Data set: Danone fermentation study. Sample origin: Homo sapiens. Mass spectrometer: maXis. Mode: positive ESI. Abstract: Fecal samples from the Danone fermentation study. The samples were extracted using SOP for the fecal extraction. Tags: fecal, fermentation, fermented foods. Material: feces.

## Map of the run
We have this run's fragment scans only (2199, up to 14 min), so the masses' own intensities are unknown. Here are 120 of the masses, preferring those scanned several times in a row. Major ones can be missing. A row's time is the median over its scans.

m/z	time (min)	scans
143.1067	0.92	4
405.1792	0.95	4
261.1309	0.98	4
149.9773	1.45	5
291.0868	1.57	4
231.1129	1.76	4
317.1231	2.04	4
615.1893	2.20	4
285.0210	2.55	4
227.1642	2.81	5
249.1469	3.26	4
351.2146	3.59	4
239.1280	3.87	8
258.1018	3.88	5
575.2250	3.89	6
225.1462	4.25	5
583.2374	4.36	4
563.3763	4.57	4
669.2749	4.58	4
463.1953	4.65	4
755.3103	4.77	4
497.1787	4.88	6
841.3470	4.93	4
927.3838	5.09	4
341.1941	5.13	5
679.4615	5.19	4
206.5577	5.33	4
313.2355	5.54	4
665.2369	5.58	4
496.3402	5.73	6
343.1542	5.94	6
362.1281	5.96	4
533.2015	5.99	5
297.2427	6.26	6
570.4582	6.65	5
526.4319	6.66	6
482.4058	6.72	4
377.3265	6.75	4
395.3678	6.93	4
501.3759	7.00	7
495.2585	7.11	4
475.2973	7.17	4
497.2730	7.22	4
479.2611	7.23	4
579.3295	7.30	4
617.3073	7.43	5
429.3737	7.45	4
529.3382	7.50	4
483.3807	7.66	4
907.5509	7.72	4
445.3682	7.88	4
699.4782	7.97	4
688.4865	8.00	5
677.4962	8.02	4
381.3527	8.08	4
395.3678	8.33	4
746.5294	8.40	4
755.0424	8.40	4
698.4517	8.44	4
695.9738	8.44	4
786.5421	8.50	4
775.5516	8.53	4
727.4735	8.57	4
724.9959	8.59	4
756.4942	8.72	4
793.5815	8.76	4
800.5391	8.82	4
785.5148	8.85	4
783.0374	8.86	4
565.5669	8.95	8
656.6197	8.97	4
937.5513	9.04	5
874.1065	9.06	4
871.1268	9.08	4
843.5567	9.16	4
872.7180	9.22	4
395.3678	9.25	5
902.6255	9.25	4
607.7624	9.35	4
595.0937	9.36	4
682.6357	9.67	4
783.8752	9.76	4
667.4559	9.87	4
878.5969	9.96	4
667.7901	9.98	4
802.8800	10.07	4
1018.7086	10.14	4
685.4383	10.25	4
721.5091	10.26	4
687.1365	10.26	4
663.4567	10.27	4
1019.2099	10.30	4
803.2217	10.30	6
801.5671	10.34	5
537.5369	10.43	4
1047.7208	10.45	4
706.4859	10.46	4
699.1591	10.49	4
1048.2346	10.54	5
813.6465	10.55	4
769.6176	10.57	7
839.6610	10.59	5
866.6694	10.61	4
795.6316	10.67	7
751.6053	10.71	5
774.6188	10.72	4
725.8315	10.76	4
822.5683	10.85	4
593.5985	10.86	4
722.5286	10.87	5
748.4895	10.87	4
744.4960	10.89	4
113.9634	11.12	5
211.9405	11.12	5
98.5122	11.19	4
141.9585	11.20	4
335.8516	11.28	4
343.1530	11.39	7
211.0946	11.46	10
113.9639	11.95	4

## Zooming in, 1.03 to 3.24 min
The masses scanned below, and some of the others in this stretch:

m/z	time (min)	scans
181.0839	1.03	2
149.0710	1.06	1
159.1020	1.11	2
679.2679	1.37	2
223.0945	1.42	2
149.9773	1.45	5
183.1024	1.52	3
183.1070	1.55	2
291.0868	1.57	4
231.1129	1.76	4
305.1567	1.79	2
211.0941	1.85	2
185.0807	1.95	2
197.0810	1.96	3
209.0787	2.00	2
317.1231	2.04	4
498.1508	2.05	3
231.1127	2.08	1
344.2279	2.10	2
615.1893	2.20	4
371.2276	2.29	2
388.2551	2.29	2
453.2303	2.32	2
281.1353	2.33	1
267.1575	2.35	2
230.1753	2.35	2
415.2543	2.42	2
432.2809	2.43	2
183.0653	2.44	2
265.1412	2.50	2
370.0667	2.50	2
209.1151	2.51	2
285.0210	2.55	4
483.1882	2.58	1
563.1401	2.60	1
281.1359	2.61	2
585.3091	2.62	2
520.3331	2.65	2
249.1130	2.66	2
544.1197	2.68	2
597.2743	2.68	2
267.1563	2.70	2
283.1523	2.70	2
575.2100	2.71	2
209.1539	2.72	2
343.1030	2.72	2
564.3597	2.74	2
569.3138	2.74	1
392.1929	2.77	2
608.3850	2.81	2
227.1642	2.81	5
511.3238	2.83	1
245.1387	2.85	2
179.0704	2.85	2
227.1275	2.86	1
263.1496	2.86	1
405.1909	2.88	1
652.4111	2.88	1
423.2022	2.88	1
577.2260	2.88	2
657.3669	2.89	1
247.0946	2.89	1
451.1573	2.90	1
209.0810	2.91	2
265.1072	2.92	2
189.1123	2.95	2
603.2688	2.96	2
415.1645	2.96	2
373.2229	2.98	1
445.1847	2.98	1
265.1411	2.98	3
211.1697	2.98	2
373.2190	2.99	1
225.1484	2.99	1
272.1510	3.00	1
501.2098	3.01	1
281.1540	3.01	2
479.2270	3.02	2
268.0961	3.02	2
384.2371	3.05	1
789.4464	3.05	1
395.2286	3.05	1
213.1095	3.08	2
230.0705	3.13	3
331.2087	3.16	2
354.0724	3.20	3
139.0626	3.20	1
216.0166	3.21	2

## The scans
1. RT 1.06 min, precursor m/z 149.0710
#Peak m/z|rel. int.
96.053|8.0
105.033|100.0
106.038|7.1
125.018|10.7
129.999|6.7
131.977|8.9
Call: Ion C8H9N2O+, likely [M+H]+ of C8H8N2O; structure open. A better scan would help confirm this.
Peak formulas, by exact mass: 105.033 C7H5O+ (loss of CH4N2)

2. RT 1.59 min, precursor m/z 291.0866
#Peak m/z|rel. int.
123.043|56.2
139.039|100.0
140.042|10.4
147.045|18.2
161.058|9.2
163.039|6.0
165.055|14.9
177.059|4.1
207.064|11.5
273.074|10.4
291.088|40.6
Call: C15H14O6, [M+H]+: epicatechin or an isomer (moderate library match). Oc1cc(O)c2c(c1)OC(c1ccc(O)c(O)c1)C(O)C2 Alternative with the same formula: 3`,4,4`,5,7-Pentahydroxyflavan (Oc1cc(O)c2c(c1)OC(c1ccc(O)c(O)c1)CC2O). (Phenylpropanoids and polyketides > Flavonoids).
Peak formulas, by exact mass: 291.088 C15H15O6+ precursor; 273.074 C15H13O5+ (loss of H2O); 207.064 C11H11O4+ (loss of C4H4O2); 165.055 C9H9O3+ (loss of C6H6O3); 163.039 C9H7O3+ (loss of C6H8O3); 147.045 C9H7O2+ (loss of C6H8O4); 139.039 C7H7O3+ (loss of C8H8O3); 123.043 C7H7O2+ (loss of C8H8O4)

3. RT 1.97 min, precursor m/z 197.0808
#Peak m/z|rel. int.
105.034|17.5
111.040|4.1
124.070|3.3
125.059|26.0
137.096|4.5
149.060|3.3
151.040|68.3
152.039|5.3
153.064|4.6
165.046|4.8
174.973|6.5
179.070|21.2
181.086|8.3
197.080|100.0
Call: Ion C10H13O4+, likely [M+H]+ of C10H12O4; structure open.
Peak formulas, by exact mass: 197.080 C10H13O4+ precursor; 179.070 C10H11O3+ (loss of H2O); 151.040 C8H7O3+ (loss of C2H6O); 149.060 C9H9O2+ (loss of CH4O2); 125.059 C7H9O2+ (loss of C3H4O2); 105.034 C7H5O+ (loss of C3H8O3)
Structure candidates for C10H12O4 [M+H]+, most likely first: 34% beta-Hydroxypropiovanillone, COc1cc(C(=O)CCO)ccc1O; 7% Ethyl vanillate, CCOC(=O)c1ccc(O)c(OC)c1; 3% 2,4'-dihydroxy-3'-methoxypropiophenone, COc1cc(C(=O)C(C)O)ccc1O; 56% not listed

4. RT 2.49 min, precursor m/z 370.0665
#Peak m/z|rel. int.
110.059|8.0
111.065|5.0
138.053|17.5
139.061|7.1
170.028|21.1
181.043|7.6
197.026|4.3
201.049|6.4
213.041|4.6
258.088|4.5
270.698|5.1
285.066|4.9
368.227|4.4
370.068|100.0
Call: Best ion formula, uncertain: C15H14F2N3O4S+.
Peak formulas, by exact mass: 370.068 C15H14F2N3O4S+ precursor; 197.026 C9H9O3S+ (loss of C6H5F2N3O)

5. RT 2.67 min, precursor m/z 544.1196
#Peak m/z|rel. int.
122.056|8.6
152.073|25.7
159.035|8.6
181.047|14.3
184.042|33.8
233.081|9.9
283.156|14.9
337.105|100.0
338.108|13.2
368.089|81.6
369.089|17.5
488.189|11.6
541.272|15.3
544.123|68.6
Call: Mass differences fit C6H8O6 to 368.089.

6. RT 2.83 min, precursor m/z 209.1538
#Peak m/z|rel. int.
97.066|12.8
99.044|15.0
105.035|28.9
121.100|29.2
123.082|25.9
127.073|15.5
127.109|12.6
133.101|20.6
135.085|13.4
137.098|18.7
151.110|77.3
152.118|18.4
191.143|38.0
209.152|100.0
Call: Ion formula C13H21O2+; adduct and structure open.

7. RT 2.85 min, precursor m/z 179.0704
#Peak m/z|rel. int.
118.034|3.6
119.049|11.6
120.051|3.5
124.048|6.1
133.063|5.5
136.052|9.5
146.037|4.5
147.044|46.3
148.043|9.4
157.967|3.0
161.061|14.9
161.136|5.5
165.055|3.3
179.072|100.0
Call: Mass differences fit CH4O to 147.044, C2H4O2 to 119.049.

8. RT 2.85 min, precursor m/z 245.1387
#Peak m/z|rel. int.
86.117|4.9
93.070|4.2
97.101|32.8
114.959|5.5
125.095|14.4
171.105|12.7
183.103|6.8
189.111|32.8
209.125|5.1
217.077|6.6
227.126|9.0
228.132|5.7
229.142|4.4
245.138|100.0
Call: Ion formula C12H21O5+; adduct and structure open.

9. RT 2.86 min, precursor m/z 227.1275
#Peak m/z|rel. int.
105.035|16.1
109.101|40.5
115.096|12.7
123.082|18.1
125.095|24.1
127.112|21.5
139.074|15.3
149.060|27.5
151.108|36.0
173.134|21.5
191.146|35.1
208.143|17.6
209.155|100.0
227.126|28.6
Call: Best ion formula, uncertain: C12H19O4+. Some main peaks are unassigned, so the spectrum may be mixed.

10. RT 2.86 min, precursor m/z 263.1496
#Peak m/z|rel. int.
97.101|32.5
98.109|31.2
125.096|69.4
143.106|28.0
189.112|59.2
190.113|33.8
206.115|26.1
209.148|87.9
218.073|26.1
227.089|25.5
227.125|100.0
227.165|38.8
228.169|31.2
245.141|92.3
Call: Best ion formula, uncertain: C12H23O6+. A better scan would help confirm this.

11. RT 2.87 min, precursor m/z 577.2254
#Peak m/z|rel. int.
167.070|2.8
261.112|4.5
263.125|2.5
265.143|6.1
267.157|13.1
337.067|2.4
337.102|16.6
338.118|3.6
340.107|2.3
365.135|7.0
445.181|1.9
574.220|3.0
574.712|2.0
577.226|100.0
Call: Best ion formula, uncertain: C27H38NaO12+. A better scan would help confirm this.
Peak formulas, by exact mass: 577.226 C27H38NaO12+ precursor; 445.181 C22H30NaO8+ (loss of C5H8O4); 365.135 C20H22NaO5+; 265.143 C15H21O4+; 263.125 C13H20NaO4+; 261.112 C15H17O4+; 167.070 C9H11O3+

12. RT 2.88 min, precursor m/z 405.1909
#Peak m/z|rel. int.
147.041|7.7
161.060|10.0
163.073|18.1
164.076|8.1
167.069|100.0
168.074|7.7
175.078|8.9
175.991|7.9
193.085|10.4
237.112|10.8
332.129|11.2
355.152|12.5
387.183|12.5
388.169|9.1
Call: Ion C22H29O7+, likely [M+H]+ of C22H28O7; structure open.
Peak formulas, by exact mass: 355.152 C21H23O5+; 237.112 C13H17O4+ (loss of C9H12O3); 193.085 C11H13O3+; 167.069 C9H11O3+; 161.060 C10H9O2+
Structure candidates, most likely first: 19% COc1cc(CCC(=O)CC(O)CCc2cc(OC)c(O)c(OC)c2)ccc1O as [M+H]+; 6% 5,5'-Dimethoxysecoisolariciresinol, COc1cc(CC(CO)C(CO)Cc2cc(OC)c(O)c(OC)c2)cc(OC)c1O as [M+H-H2O]+; 5% COc1cc(CCC(=O)c2c(O)cc(O)c(CCC(C)C)c2O)cc(OC)c1O as [M+H]+; 70% not listed

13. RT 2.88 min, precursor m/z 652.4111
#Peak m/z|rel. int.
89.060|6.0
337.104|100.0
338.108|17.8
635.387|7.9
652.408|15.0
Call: Best ion formula, uncertain: C28H62NO15+.

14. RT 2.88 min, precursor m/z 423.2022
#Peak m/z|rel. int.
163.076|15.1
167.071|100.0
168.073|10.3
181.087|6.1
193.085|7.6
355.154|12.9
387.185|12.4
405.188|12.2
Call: Tentatively 5,5'-Dimethoxysecoisolariciresinol, COc1cc(CC(CO)C(CO)Cc2cc(OC)c(O)c(OC)c2)cc(OC)c1O (C22H30O8, [M+H]+). Likely class: Dibenzylbutane lignans.
Peak formulas, by exact mass: 355.154 C21H23O5+; 193.085 C11H13O3+; 167.071 C9H11O3+; 163.076 C10H11O2+
Structure candidates for C22H30O8 [M+H]+, most likely first: 57% 5,5'-Dimethoxysecoisolariciresinol, COc1cc(CC(CO)C(CO)Cc2cc(OC)c(O)c(OC)c2)cc(OC)c1O; 43% not listed

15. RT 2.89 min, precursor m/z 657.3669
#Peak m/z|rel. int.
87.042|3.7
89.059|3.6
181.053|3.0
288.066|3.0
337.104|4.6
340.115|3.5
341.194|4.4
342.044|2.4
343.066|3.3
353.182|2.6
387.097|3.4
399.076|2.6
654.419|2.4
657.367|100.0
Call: Best ion formula, uncertain: C28H58NaO15+. This ion alone may not settle the call.

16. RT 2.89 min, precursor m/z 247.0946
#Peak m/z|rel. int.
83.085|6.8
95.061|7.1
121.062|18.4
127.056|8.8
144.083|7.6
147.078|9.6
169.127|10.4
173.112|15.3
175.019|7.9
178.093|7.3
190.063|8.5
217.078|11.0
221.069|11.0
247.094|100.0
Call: Best ion formula, uncertain: C12H16NaO4+. A better scan would help confirm this.

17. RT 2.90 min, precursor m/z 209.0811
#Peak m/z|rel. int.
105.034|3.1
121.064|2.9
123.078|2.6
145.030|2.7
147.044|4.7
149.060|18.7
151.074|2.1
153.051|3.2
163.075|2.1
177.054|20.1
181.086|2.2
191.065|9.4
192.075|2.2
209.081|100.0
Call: Ion C11H13O4+, likely [M+H]+ of C11H12O4; structure open. A better scan would help confirm this.
Peak formulas, by exact mass: 209.081 C11H13O4+ precursor; 181.086 C10H13O3+ (loss of CO); 177.054 C10H9O3+ (loss of CH4O); 163.075 C10H11O2+ (loss of CH2O2); 149.060 C9H9O2+ (loss of C2H4O2); 147.044 C9H7O2+ (loss of C2H6O2); 105.034 C7H5O+ (loss of C4H8O3)
Structure candidates for C11H12O4 [M+H]+, most likely first: 31% Sinapaldehyde, COc1cc(C=CC=O)cc(OC)c1O; 3% Methyl ferulate, COC(=O)C=Cc1ccc(O)c(OC)c1; 66% not listed

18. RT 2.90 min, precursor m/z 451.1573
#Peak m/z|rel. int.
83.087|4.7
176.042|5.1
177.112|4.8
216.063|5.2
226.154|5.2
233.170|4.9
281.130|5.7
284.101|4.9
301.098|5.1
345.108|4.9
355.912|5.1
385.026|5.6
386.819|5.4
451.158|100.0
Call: Best ion formula, uncertain: C20H28NaO10+. This ion alone may not settle the call.

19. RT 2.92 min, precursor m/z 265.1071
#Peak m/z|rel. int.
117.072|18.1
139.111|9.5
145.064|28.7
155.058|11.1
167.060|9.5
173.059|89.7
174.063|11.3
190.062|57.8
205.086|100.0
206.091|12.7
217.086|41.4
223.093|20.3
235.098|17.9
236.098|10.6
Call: Ion formula C14H17O5+; adduct and structure open.
Peak formulas, by exact mass: 217.086 C13H13O3+ (loss of CH4O2); 205.086 C12H13O3+ (loss of C2H4O2); 190.062 C11H10O3+•; 173.059 C11H9O2+ (loss of C3H8O3); 145.064 C10H9O+ (loss of C4H8O4)
Structure candidates for C14H16O5 [M+H]+, most likely first: 13% COC(=O)C=CC=Cc1cc(OC)c(O)c(OC)c1; 87% not listed

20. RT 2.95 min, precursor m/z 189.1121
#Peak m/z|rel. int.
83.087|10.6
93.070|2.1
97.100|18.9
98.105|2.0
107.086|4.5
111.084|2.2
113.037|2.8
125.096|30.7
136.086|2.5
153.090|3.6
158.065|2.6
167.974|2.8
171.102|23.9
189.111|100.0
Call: Ion formula C9H17O4+; adduct and structure open. Likely class: Fatty Acyls. A better scan would help confirm this.
Peak formulas, by exact mass: 189.111 C9H17O4+ precursor; 171.102 C9H15O3+ (loss of H2O); 125.096 C8H13O+ (loss of CH2O2 + H2O); 107.086 C8H11+; 93.070 C7H9+

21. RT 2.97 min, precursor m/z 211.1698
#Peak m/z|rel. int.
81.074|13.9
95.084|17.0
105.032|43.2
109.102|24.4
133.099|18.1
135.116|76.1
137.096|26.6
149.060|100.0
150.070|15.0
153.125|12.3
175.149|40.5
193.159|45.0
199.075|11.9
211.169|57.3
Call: Ion formula C13H23O2+; adduct and structure open. Possibly formed in the source.

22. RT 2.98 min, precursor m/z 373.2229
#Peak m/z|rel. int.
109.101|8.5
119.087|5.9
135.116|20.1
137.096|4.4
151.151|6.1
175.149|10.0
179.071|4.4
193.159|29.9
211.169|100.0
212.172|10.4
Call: Tentatively CC1=C(CCC(C)OC2OC(CO)C(O)C(O)C2O)C(C)(C)CC(=O)C1 or a related isomer (C19H32O7, [M+H]+). Likely class: Fatty Acyls.
Peak formulas, by exact mass: 211.169 C13H23O2+ (loss of C6H10O5); 193.159 C13H21O+ (loss of C6H12O6); 179.071 C10H11O3+; 137.096 C9H13O+; 135.116 C10H15+; 109.101 C8H13+

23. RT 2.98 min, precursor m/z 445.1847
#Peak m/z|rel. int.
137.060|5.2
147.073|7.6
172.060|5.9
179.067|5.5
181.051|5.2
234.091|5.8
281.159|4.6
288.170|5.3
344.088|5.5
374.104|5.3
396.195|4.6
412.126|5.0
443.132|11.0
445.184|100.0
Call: Best ion formula, uncertain: C22H30NaO8+. A better scan would help confirm this.

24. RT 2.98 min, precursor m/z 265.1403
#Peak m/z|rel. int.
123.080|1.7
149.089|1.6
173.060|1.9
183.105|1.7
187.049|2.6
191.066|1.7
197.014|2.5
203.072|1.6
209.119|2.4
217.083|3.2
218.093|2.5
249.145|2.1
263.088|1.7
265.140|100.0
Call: Best ion formula, uncertain: C13H22NaO4+. A better scan would help confirm this.

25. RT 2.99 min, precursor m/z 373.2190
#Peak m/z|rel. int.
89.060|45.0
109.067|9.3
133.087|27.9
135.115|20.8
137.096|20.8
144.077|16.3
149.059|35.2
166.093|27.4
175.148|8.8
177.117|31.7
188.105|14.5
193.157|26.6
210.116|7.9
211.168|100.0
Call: By mass alone: 89.060 C4H9O2+.

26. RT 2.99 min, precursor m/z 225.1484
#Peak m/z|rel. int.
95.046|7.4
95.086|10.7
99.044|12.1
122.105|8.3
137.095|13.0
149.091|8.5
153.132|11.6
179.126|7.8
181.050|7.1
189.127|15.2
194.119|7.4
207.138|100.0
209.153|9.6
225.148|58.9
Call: Ion C13H21O3+, likely [M+H]+ of C13H20O3; structure open.
Peak formulas, by exact mass: 225.148 C13H21O3+ precursor; 207.138 C13H19O2+ (loss of H2O); 189.127 C13H17O+ (loss of 2 H2O); 137.095 C9H13O+ (loss of C4H8O2); 99.044 C5H7O2+ (loss of C8H14O); 95.086 C7H11+ (loss of C6H10O3)
Structure candidates for C13H20O3 [M+H]+, most likely first: 10% Annuionone A, CC(=O)CCC1C2(C)COC1(C)CC(=O)C2; 90% not listed

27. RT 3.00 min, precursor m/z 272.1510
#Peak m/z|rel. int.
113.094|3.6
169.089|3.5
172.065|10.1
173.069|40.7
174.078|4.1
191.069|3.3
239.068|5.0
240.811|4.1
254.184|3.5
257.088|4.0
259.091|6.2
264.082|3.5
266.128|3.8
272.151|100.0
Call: Ion C14H18N5O+, likely [M+H]+ of C14H17N5O; structure open.
Peak formulas, by exact mass: 272.151 C14H18N5O+ precursor; 174.078 C8H8N5+ (loss of C6H10O); 173.069 C8H7N5+•
Structure candidates for C14H17N5O [M+H]+, most likely first: 6% 1,N6-4-Oxo-(2E)-nonenal-adenine, CCCCCC(=O)Cc1cnc2c3[nH]cnc3ncn12; 4% O=C(Nc1cccc(CN2CCCC2)c1)c1cn[nH]n1; 90% not listed

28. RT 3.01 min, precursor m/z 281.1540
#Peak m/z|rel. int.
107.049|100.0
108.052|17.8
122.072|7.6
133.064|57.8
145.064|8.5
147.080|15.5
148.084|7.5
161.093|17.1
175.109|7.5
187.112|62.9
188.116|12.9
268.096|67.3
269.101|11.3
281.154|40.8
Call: Best ion formula, uncertain: C19H21O2+.
Peak formulas, by exact mass: 281.154 C19H21O2+ precursor; 187.112 C13H15O+ (loss of C6H6O); 147.080 C10H11O+ (loss of C9H10O); 145.064 C10H9O+ (loss of C9H12O); 133.064 C9H9O+ (loss of C10H12O); 107.049 C7H7O+ (loss of C12H14O)
Structure candidates, most likely first: 19% 4-[7-(4-hydroxyphenyl)hepta-1,6-dienyl]phenol, Oc1ccc(C=CCCCC=Cc2ccc(O)cc2)cc1 as [M+H]+; 11% 1,7-bis(4-hydroxyphenyl)-(6E)-6-hepten-3-ol, Oc1ccc(C=CCCC(O)CCc2ccc(O)cc2)cc1 as [M+H-H2O]+; 70% not listed

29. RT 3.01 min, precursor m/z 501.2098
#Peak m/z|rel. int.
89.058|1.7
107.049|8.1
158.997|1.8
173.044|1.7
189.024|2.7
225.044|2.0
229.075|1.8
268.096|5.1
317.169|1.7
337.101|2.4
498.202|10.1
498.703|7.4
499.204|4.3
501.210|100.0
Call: Best ion formula, uncertain: C25H34NaO9+. A better scan would help confirm this.

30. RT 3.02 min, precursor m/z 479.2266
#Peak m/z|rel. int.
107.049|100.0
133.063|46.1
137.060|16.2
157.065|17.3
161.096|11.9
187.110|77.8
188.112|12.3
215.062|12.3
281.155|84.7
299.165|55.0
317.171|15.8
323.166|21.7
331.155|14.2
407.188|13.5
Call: Best ion formula, uncertain: C25H35O9+. A better scan would help confirm this.

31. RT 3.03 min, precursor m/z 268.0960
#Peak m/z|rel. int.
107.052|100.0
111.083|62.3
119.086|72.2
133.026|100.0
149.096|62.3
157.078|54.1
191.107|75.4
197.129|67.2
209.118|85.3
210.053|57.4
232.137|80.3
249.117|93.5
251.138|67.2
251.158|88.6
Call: Best ion formula, uncertain: C16H14NO3+. A better scan would help confirm this.

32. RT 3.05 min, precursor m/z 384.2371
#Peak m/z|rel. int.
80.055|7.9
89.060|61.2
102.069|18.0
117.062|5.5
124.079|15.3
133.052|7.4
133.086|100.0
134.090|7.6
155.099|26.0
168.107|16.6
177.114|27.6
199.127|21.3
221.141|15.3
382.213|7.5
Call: Best ion formula, uncertain: C20H34NO6+. A better scan would help confirm this.
Peak formulas, by exact mass: 221.141 C13H19NO2+•; 177.114 C11H15NO+•; 133.086 C6H13O3+; 89.060 C4H9O2+

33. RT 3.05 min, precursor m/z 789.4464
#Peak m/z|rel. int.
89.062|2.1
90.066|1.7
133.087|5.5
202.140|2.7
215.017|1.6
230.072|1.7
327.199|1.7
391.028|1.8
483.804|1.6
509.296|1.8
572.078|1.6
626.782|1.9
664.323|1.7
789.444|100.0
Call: Best ion formula, uncertain: C34H70NaO18+. This ion alone may not settle the call.

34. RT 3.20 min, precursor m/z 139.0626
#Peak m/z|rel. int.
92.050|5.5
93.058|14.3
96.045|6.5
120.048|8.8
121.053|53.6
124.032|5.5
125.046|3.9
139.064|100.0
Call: Mass differences fit H2O to 121.053. By mass alone: 96.045 C5H6NO+, 92.050 C6H6N+.

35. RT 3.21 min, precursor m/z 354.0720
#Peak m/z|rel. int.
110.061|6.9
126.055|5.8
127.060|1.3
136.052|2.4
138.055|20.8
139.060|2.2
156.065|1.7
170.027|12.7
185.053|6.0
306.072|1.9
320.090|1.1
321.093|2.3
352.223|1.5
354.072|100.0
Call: Tentative: 4'-O-Demethyl pantoprazole sulfide (C15H13F2N3O3S, [M+H]+), [nH]1c(SCc2[nH]ccc(=O)c2OC)nc2ccc(OC(F)F)cc12, or a close isomer.
Peak formulas, by exact mass: 354.072 C15H14F2N3O3S+ precursor; 321.093 C15H13F2N3O3+•; 185.053 C8H7F2N2O+ (loss of C7H7NO2S); 138.055 C7H8NO2+

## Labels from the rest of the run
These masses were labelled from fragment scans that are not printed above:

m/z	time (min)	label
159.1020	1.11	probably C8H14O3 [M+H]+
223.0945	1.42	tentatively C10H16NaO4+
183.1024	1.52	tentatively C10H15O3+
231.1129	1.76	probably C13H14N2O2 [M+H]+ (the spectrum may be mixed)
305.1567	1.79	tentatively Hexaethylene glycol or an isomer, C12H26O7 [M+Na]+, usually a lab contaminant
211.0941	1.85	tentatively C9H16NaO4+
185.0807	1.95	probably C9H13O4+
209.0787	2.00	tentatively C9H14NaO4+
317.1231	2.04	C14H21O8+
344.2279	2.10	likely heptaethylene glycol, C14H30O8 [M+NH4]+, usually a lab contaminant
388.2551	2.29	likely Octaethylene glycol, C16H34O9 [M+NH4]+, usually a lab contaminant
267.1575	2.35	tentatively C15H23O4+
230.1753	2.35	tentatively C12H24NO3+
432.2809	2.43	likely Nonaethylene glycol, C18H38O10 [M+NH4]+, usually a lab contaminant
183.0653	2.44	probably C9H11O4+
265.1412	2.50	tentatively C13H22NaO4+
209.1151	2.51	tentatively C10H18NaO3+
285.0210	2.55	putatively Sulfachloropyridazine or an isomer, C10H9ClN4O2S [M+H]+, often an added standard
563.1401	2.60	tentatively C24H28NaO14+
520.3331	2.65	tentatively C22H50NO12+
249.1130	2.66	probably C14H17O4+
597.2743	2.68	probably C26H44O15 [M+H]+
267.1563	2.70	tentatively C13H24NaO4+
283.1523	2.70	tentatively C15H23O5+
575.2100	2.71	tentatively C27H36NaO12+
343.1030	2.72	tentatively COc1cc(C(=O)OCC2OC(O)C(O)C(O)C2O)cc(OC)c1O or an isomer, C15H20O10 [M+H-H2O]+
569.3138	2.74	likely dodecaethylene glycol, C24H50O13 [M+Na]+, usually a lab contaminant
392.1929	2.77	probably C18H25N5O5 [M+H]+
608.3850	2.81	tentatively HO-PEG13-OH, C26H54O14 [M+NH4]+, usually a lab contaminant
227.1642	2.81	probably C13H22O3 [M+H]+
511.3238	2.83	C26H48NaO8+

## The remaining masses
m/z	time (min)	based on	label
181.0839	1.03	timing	probably [M+Na]+ of the molecule that gives 159.1020 (C8H14O3)
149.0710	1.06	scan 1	probably C8H8N2O [M+H]+
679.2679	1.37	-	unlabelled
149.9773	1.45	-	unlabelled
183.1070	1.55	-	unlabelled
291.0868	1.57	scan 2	tentatively epicatechin or an isomer, C15H14O6 [M+H]+
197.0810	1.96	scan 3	probably C10H12O4 [M+H]+
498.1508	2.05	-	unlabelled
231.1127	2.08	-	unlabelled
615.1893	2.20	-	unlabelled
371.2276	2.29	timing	probably [M+H]+ of the molecule that gives 388.2551 (likely Octaethylene glycol), usually a lab contaminant
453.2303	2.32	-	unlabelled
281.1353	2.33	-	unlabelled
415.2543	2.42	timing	probably [M+H]+ of the molecule that gives 432.2809 (likely Nonaethylene glycol), usually a lab contaminant
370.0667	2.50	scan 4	tentatively C15H14F2N3O4S+
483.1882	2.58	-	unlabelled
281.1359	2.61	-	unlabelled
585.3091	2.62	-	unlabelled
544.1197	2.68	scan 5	unlabelled
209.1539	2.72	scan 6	probably C13H21O2+
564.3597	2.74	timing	probably [M+NH4]+ of the molecule that gives 569.3138 (likely dodecaethylene glycol), usually a lab contaminant
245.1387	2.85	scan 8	probably C12H21O5+
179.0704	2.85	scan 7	unlabelled
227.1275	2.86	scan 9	tentatively C12H19O4+ (the spectrum may be mixed)
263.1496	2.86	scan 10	tentatively C12H23O6+
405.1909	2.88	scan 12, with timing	probably [M+H-H2O]+ of the molecule that gives 423.2022 (tentatively 5,5'-Dimethoxysecoisolariciresinol)
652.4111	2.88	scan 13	tentatively C28H62NO15+
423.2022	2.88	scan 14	tentatively 5,5'-Dimethoxysecoisolariciresinol, C22H30O8 [M+H]+
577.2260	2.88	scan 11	tentatively C27H38NaO12+
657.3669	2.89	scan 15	tentatively C28H58NaO15+
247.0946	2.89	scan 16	tentatively C12H16NaO4+
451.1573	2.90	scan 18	tentatively C20H28NaO10+
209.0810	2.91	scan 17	probably C11H12O4 [M+H]+
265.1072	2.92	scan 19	C14H17O5+
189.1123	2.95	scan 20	probably C9H17O4+
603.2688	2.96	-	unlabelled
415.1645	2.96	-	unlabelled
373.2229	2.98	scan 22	tentatively CC1=C(CCC(C)OC2OC(CO)C(O)C(O)C2O)C(C)(C)CC(=O)C1 or an isomer, C19H32O7 [M+H]+
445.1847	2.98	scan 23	tentatively C22H30NaO8+
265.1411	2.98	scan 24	tentatively C13H22NaO4+
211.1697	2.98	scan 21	probably C13H23O2+
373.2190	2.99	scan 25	unlabelled
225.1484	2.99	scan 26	probably C13H20O3 [M+H]+
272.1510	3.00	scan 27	probably C14H17N5O [M+H]+
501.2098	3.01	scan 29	tentatively C25H34NaO9+
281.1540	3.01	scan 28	tentatively C19H21O2+
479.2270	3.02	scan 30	tentatively C25H35O9+
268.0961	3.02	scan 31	tentatively C16H14NO3+
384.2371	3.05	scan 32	tentatively C20H34NO6+, in a PEG-type series, so probably a contaminant
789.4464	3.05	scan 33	tentatively C34H70NaO18+
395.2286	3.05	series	probably a PEG-type polymer or detergent, in a series 44.026 Da apart in neutral mass
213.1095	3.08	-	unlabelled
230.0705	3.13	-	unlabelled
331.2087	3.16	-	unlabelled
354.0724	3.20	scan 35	tentatively 4'-O-Demethyl pantoprazole sulfide or an isomer, C15H13F2N3O3S [M+H]+
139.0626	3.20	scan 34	unlabelled
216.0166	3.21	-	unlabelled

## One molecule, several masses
- At 1.11 min, 2 masses probably come from one molecule, C8H14O3: 159.1020 [M+H]+ and 181.0839 [M+Na]+.
- At 2.29 min, 2 masses probably come from one molecule, likely Octaethylene glycol (C16H34O9), usually a lab contaminant: 388.2551 [M+NH4]+ and 371.2276 [M+H]+.
- At 2.43 min, 2 masses probably come from one molecule, likely Nonaethylene glycol (C18H38O10), usually a lab contaminant: 432.2809 [M+NH4]+ and 415.2543 [M+H]+.
- At 2.74 min, 2 masses probably come from one molecule, likely dodecaethylene glycol (C24H50O13), usually a lab contaminant: 569.3138 [M+Na]+ and 564.3597 [M+NH4]+.
- At 2.88 min, 2 masses probably come from one molecule, tentatively 5,5'-Dimethoxysecoisolariciresinol (C22H30O8): 423.2022 [M+H]+ and 405.1909 [M+H-H2O]+.